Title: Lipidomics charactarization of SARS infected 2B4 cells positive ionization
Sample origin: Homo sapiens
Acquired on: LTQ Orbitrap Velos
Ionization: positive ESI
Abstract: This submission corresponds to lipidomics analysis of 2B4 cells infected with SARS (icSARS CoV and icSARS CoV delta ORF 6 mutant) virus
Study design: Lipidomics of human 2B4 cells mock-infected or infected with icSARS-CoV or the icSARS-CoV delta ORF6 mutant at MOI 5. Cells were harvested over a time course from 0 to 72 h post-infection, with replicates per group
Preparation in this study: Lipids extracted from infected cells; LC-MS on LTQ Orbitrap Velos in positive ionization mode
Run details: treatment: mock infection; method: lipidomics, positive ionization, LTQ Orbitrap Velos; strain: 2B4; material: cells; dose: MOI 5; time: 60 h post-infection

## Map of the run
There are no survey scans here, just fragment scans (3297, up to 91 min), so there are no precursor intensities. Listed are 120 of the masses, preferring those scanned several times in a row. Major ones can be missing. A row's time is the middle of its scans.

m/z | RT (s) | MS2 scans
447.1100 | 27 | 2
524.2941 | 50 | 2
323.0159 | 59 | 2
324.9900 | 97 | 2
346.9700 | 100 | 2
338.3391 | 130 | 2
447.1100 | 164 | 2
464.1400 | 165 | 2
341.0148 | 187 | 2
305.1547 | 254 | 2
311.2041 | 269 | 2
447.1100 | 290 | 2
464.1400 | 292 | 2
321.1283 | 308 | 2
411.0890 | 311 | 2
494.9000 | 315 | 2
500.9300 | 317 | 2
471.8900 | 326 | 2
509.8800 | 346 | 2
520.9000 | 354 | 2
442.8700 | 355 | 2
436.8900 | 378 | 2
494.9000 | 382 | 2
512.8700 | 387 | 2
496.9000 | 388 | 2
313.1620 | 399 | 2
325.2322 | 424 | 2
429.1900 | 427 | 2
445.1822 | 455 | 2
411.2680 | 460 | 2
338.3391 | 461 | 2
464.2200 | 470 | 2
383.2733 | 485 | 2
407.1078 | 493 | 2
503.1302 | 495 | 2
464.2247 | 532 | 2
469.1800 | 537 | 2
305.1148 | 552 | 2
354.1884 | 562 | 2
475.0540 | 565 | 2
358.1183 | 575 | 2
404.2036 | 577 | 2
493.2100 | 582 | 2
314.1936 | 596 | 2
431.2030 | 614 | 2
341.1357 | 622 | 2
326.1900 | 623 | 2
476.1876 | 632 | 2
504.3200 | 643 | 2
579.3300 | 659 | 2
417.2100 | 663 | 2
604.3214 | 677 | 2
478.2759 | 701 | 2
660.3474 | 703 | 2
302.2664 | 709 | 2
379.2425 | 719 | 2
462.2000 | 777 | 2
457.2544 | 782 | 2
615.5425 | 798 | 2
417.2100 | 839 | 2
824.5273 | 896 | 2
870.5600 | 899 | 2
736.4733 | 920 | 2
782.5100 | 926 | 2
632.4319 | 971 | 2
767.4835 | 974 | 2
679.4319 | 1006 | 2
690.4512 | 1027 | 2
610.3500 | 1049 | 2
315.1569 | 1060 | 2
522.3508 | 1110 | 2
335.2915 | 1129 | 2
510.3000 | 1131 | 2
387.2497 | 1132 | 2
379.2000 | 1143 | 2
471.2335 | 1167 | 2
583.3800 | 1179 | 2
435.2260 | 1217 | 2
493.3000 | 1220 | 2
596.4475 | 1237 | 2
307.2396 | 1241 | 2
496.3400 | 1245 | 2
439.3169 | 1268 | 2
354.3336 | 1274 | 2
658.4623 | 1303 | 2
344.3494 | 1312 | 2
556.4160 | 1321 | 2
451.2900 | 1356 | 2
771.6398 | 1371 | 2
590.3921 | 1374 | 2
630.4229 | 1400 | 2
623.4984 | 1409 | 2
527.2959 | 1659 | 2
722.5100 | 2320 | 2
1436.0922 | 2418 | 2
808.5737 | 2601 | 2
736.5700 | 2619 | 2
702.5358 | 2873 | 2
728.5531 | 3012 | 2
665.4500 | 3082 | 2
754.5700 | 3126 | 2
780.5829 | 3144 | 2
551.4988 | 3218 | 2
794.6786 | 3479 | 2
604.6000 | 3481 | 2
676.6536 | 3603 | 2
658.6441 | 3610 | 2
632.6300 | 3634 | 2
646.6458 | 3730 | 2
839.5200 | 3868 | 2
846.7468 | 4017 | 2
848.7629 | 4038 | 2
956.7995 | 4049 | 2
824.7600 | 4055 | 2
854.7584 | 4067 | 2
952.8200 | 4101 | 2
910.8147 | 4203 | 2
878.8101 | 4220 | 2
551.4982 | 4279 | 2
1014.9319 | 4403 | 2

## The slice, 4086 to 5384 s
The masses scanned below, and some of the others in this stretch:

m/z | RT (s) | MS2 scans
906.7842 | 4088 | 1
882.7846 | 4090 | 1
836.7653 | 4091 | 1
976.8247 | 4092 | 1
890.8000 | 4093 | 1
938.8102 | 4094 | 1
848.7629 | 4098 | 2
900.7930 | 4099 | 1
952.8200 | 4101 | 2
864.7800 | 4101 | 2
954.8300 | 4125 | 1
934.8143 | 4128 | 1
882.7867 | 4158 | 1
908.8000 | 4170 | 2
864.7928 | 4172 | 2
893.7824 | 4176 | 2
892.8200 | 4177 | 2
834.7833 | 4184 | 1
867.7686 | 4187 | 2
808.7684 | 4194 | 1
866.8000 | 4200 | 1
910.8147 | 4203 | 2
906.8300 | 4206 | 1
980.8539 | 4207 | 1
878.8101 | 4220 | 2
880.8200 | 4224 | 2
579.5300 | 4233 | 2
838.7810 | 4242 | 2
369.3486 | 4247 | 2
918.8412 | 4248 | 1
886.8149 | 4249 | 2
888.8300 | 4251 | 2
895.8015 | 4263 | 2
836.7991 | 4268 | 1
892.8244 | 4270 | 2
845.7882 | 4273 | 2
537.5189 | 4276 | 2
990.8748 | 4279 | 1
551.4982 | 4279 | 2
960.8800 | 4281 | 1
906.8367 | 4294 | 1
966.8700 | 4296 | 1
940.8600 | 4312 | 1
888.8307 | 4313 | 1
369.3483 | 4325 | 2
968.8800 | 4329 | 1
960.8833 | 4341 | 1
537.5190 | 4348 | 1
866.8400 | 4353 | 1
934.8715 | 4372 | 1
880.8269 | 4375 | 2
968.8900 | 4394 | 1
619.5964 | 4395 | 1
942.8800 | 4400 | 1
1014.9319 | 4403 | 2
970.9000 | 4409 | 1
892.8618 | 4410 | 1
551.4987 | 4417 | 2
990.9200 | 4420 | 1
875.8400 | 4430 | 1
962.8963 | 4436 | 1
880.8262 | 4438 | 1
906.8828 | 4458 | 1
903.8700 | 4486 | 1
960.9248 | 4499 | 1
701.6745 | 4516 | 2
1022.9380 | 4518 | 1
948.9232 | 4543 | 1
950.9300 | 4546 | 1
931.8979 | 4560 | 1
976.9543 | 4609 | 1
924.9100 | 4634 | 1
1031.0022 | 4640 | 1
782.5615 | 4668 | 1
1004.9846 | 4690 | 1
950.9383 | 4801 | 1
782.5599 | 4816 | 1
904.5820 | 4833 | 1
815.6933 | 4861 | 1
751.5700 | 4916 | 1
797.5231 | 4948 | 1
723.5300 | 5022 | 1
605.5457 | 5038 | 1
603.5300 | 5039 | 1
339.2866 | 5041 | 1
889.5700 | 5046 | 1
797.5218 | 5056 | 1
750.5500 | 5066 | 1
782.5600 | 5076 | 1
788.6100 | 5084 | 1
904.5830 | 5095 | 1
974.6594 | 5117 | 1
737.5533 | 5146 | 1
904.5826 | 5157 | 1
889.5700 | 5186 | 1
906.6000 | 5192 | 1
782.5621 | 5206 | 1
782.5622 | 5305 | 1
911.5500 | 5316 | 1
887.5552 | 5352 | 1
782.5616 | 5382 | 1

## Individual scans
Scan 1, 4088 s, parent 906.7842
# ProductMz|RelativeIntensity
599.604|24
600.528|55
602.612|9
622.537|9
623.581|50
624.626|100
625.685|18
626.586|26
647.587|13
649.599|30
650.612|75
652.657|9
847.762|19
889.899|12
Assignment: Ion formula probably C59H104NO5+. Another ion of the same compound would help confirm this.

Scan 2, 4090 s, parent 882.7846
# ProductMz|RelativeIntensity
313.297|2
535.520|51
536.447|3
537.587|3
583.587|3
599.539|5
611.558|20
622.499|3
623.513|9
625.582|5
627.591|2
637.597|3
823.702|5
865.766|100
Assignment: Ion formula probably C57H104NO5+.

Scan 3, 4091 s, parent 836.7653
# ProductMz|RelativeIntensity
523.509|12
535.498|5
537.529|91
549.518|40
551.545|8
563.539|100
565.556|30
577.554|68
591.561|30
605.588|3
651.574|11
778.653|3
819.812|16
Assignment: Ion formula probably C52H102NO6+.

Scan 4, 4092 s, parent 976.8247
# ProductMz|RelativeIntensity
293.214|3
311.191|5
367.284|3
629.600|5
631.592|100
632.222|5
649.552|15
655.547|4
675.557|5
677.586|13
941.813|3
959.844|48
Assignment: Ion formula probably C63H110NO6+. This scan alone may not settle the call.

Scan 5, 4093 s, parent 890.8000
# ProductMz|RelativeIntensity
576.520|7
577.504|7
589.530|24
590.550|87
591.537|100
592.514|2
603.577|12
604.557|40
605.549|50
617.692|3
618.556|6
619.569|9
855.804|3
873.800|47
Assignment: Ion formula probably C56H106NO6+. What was isolated is the M+2 isotope of that ion.

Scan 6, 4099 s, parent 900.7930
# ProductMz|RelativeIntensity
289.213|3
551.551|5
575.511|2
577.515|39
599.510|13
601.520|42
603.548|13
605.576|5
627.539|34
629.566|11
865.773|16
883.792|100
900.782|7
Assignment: The ion is C57H106NO6+. Likely class: Glycerolipids.
Fragment ions:
  883.792: C57H105NO5+•
  629.566: C38H77O6+
  577.515: C37H69O4+
  551.551: C40H71+

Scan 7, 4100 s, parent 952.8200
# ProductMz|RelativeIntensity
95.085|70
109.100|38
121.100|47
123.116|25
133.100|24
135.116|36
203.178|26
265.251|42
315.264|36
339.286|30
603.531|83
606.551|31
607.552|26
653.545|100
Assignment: Ion formula probably C61H110NO6+.
Fragment ions:
  653.545: C43H73O4+
  603.531: C39H71O4+
  339.286: C21H39O3+
  265.251: C18H33O+
  203.178: C15H23+
  135.116: C10H15+
  133.100: C10H13+
  123.116: C9H15+
  121.100: C9H13+
  109.100: C8H13+
  95.085: C7H11+

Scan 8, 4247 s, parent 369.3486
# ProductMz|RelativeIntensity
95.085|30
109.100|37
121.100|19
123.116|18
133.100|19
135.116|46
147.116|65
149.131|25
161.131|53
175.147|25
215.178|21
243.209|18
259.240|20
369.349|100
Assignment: The ion is C27H45+.
Fragment ions:
  369.349: precursor
  259.240: C19H31+
  243.209: C18H27+
  215.178: C16H23+
  175.147: C13H19+
  161.131: C12H17+
  149.131: C11H17+
  147.116: C11H15+
  135.116: C10H15+
  133.100: C10H13+
  123.116: C9H15+
  121.100: C9H13+
  109.100: C8H13+
  95.085: C7H11+

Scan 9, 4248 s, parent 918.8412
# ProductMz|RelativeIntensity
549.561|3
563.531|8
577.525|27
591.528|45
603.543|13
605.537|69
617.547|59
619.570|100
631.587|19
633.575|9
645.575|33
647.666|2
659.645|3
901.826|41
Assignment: triacylglycerol; TG 55:2; C58H108O6; [M+NH4]+. Sum composition; the individual chains are not resolved.
Fragment ions:
  645.575: C42H77O4+
  633.575: C41H77O4+
  631.587: C41H77NO3+•
  617.547: C40H73O4+

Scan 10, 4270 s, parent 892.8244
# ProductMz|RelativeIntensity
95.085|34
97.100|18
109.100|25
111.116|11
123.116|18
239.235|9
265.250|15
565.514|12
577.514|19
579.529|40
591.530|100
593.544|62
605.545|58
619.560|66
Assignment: [M+NH4]+ of TG 53:1, C56H106O6 (rule-based lipid annotation).
Fragment ions:
  619.560: C40H75O4+
  605.545: C39H73O4+
  593.544: C38H73O4+
  591.530: C38H71O4+
  579.529: C37H71O4+
  577.514: C37H69O4+
  565.514: C36H69O4+
  265.250: C18H33O+
  239.235: C16H31O+
  123.116: C9H15+
  111.116: C8H15+
  109.100: C8H13+
  97.100: C7H13+
  95.085: C7H11+

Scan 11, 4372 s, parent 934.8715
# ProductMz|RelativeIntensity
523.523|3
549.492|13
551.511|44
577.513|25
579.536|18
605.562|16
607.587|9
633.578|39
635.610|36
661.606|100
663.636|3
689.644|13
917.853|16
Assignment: C59H116NO6+; most likely C59H112O6 as [M+NH4]+. No structure assigned. Likely class: Glycerolipids.
Fragment ions:
  661.606: C43H81O4+
  633.578: C41H77O4+
  577.513: C37H69O4+

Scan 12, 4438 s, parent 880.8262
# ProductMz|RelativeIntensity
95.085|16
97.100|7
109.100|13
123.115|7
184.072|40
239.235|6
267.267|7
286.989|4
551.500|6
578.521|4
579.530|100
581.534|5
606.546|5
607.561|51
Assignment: [M+NH4]+ of TG 52:0, C55H106O6 (rule-based lipid annotation).
Fragment ions:
  607.561: C39H75O4+
  579.530: C37H71O4+
  551.500: C35H67O4+
  267.267: C18H35O+
  239.235: C16H31O+
  123.115: C9H15+
  109.100: C8H13+
  97.100: C7H13+
  95.085: C7H11+

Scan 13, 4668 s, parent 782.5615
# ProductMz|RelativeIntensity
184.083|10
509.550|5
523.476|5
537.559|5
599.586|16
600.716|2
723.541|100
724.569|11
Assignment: Ion formula probably C44H81NO8P+. This scan alone may not settle the call. Much of the strong signal is not assigned to this ion.

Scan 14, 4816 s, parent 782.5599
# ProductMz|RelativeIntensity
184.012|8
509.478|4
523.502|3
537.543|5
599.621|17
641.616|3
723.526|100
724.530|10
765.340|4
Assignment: Ion formula probably C42H82NNaO8P+. Likely class: Glycerophospholipids. This scan alone may not settle the call.
Fragment ions:
  184.012: C5H8NNaO3P+

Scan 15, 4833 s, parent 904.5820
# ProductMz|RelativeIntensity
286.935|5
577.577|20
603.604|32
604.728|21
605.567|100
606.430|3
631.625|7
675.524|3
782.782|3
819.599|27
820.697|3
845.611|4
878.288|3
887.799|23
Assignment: Ion formula probably C47H87NO13P+. This scan alone may not settle the call.

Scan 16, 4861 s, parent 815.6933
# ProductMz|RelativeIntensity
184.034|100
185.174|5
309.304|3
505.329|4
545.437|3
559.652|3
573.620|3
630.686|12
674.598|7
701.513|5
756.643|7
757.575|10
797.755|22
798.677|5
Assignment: Ion formula probably C47H96N2O6P+. Much of the strong signal is not assigned to this ion.

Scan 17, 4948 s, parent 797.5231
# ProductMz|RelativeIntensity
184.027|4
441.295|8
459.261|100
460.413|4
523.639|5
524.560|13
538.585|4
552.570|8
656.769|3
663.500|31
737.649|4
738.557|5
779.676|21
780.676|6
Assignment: Ion formula probably C42H79NaO10P+. This scan alone may not settle the call.

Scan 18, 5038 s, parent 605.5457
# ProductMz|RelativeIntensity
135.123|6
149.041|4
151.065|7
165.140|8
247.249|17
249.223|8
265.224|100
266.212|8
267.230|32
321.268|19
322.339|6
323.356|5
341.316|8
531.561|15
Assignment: The ion is C39H73O4+. This scan alone may not settle the call.

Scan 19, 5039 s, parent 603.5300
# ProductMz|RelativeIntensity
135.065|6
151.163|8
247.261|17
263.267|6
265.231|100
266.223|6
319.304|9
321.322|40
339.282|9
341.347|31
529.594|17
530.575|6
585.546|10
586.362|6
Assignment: Ion formula probably C39H71O4+. This scan alone may not settle the call. Much of the strong signal is not assigned to this ion.

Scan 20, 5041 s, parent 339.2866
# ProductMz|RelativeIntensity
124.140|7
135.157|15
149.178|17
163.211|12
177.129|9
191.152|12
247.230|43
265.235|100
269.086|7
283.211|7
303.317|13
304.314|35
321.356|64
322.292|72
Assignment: The ion is C21H39O3+. This scan alone may not settle the call. Much of the strong signal is not assigned to this ion.

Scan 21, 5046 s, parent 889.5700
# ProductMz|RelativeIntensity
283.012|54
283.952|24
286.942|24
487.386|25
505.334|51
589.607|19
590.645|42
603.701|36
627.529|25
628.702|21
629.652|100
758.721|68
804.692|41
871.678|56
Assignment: A weak lead: PI 36:0, C45H87O13P, [M+Na]+.
Fragment ions:
  627.529: C39H72NaO4+
  505.334: C26H49O9+
  286.942: C5H4O12P+

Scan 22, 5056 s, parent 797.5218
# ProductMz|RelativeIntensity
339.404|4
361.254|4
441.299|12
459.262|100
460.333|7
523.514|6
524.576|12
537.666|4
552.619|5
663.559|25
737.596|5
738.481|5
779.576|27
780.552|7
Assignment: Ion formula probably C42H79NaO10P+. This scan alone may not settle the call.

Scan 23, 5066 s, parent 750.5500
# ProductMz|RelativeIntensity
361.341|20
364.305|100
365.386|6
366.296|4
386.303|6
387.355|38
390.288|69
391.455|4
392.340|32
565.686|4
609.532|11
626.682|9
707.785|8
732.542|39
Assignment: Tentative formulas, best first: C49H72N3O3+ 0.64. The first would be C49H71N3O3 as [M+H]+. Assuming C49H72N3O3+: peaks explained: 732.542 C49H70N3O2+, 390.288 C26H36N3+, 387.355 C22H47N2O3+, 386.303 C25H40NO2+, 365.386 C24H49N2+, 361.341 C20H45N2O3+. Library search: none.

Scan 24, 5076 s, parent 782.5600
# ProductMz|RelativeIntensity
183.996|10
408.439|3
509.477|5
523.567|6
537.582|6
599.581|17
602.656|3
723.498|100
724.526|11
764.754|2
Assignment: Ion formula probably C42H82NNaO8P+.

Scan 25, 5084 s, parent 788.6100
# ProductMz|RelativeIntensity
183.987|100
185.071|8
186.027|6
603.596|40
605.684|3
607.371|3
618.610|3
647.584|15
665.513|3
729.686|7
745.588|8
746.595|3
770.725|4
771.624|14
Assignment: Ion formula probably C44H87NO8P+.

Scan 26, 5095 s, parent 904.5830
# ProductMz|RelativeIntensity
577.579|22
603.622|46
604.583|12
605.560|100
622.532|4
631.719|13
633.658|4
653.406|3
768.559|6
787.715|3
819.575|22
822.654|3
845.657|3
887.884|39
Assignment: A weak lead: PI 38:4, C47H83O13P, [M+NH4]+.

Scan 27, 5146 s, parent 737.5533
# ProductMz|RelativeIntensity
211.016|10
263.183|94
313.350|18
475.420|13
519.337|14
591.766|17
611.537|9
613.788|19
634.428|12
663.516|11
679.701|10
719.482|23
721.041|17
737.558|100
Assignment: Tentative formulas, best first: C42H78N2O6P+ 0.14. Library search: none.

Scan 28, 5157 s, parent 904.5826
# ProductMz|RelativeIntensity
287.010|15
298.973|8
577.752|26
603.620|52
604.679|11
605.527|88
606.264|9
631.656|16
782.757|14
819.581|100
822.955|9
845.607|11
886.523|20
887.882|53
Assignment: Ion formula probably C47H87NO13P+. This scan alone may not settle the call.
Fragment ions:
  819.581: C47H81NO10+•
  606.264: C27H45NO12P+

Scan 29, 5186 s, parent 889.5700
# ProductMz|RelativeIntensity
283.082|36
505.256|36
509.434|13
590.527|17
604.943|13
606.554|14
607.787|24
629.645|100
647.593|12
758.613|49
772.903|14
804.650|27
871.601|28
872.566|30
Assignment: Ion formula probably C47H86O13P+. Another ion of the same compound would help confirm this. Much of the strong signal is not assigned to this ion.

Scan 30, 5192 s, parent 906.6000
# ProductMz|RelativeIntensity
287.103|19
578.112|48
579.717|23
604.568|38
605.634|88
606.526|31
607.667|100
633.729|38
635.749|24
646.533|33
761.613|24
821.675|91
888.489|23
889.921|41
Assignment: Ion formula probably C47H89NO13P+. Another ion of the same compound would help confirm this.

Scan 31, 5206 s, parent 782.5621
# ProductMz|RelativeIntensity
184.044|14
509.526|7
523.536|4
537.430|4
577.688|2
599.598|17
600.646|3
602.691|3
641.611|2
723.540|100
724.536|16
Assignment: Ion formula probably C44H81NO8P+. Much of the strong signal is not assigned to this ion.

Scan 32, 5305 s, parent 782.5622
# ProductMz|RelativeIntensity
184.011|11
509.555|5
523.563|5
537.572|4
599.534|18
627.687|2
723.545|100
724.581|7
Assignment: Ion formula probably C44H81NO8P+. This scan alone may not settle the call. Much of the strong signal is not assigned to this ion.

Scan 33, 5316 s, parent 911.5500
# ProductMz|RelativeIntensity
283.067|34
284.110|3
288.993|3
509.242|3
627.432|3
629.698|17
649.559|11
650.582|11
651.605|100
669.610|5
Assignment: A weak lead: PI 40:7, C49H81O13P, [M+H]+. What was isolated is the M+2 isotope of that ion.

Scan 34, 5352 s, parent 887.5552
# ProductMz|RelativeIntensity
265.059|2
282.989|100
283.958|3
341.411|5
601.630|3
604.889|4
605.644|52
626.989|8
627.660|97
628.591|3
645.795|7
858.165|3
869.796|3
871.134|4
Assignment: Ion formula probably C45H85NaO13P+. This scan alone may not settle the call. Much of the strong signal is not assigned to this ion.

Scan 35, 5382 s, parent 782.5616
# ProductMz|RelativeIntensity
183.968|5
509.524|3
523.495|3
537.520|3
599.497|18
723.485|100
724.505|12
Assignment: Ion formula probably C42H82NNaO8P+.

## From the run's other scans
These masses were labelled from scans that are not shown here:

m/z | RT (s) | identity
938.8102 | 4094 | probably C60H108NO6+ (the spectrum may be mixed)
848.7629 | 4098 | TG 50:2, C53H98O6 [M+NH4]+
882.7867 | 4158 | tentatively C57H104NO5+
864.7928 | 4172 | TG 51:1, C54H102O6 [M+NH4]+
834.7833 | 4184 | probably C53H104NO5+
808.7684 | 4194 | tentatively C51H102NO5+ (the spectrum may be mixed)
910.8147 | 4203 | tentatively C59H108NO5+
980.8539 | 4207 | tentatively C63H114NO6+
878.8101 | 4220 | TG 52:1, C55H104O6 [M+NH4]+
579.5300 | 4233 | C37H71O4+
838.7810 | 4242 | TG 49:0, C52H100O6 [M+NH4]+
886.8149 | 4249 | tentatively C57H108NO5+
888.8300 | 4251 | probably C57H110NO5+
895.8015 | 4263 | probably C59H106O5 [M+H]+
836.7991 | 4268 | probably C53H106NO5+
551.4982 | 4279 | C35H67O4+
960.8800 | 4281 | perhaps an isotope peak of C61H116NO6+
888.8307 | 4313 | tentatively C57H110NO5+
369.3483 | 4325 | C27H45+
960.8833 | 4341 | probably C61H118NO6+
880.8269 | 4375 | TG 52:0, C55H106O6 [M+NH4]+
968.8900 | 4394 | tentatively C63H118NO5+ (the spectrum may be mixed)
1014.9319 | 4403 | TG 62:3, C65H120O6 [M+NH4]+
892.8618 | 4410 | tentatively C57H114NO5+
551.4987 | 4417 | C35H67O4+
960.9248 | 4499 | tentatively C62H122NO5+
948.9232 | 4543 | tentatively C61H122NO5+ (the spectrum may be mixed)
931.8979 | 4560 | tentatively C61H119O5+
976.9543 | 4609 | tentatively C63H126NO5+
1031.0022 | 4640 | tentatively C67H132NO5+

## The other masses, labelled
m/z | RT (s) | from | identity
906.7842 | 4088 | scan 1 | tentatively C59H104NO5+
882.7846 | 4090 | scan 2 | tentatively C57H104NO5+
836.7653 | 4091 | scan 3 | tentatively C52H102NO6+
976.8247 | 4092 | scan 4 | tentatively C63H110NO6+
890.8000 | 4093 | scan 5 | perhaps an isotope peak of C56H106NO6+
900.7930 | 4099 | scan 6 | C57H106NO6+
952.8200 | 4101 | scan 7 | tentatively C61H110NO6+
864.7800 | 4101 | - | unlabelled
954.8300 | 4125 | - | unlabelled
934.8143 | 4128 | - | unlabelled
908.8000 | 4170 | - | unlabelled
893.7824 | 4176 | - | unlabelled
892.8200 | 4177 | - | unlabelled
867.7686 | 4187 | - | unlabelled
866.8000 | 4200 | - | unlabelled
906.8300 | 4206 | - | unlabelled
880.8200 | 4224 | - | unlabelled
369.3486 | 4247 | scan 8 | C27H45+
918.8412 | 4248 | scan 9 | TG 55:2, C58H108O6 [M+NH4]+
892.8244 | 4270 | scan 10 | TG 53:1, C56H106O6 [M+NH4]+
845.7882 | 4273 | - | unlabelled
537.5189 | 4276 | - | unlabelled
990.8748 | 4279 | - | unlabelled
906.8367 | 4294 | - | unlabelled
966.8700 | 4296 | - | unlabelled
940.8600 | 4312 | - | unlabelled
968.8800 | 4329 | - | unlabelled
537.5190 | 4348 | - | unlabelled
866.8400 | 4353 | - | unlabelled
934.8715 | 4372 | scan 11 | probably C59H112O6 [M+NH4]+
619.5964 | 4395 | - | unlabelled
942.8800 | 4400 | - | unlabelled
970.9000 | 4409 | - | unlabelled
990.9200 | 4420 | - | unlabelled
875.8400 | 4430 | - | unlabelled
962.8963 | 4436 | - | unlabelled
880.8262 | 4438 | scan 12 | TG 52:0, C55H106O6 [M+NH4]+
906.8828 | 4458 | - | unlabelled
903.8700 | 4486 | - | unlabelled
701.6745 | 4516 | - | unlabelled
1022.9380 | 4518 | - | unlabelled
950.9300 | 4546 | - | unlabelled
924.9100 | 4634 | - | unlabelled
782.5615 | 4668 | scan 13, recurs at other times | tentatively C44H81NO8P+ (the spectrum may be mixed) (perhaps background, or a peak's tail)
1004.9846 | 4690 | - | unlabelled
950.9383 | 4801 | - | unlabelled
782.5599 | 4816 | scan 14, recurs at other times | tentatively C42H82NNaO8P+ (perhaps background, or a peak's tail)
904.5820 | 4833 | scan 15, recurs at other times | tentatively C47H87NO13P+ (perhaps background, or a peak's tail)
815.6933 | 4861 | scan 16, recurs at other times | tentatively C47H96N2O6P+ (the spectrum may be mixed) (perhaps background, or a peak's tail)
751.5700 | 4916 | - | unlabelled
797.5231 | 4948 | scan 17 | tentatively C42H79NaO10P+
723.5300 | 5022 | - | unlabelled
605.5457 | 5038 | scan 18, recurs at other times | probably C39H73O4+ (perhaps background, or a peak's tail)
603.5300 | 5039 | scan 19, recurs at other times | tentatively C39H71O4+ (the spectrum may be mixed) (perhaps background, or a peak's tail)
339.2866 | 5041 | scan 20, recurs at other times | probably C21H39O3+ (the spectrum may be mixed) (perhaps background, or a peak's tail)
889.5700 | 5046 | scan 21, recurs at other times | tentatively PI 36:0, C45H87O13P [M+Na]+ (perhaps background, or a peak's tail)
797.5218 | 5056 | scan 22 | tentatively C42H79NaO10P+
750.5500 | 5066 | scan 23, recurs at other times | unlabelled (perhaps background, or a peak's tail)
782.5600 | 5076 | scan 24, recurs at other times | tentatively C42H82NNaO8P+ (perhaps background, or a peak's tail)
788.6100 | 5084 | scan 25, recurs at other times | tentatively C44H87NO8P+ (perhaps background, or a peak's tail)
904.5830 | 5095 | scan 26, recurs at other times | tentatively PI 38:4, C47H83O13P [M+NH4]+ (perhaps background, or a peak's tail)
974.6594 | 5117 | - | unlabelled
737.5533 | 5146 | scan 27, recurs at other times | unlabelled (perhaps background, or a peak's tail)
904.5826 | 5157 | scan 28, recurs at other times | tentatively C47H87NO13P+ (perhaps background, or a peak's tail)
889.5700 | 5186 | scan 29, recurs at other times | tentatively C47H86O13P+ (the spectrum may be mixed) (perhaps background, or a peak's tail)
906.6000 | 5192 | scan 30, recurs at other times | tentatively C47H89NO13P+ (perhaps background, or a peak's tail)
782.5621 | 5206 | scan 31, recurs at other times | tentatively C44H81NO8P+ (the spectrum may be mixed) (perhaps background, or a peak's tail)
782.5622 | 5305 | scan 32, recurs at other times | tentatively C44H81NO8P+ (the spectrum may be mixed) (perhaps background, or a peak's tail)
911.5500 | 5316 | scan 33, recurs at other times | perhaps an isotope peak of C49H82O13P+ (perhaps background, or a peak's tail)
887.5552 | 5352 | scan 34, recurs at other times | tentatively C45H85NaO13P+ (the spectrum may be mixed) (perhaps background, or a peak's tail)
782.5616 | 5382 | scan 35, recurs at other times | tentatively C42H82NNaO8P+ (perhaps background, or a peak's tail)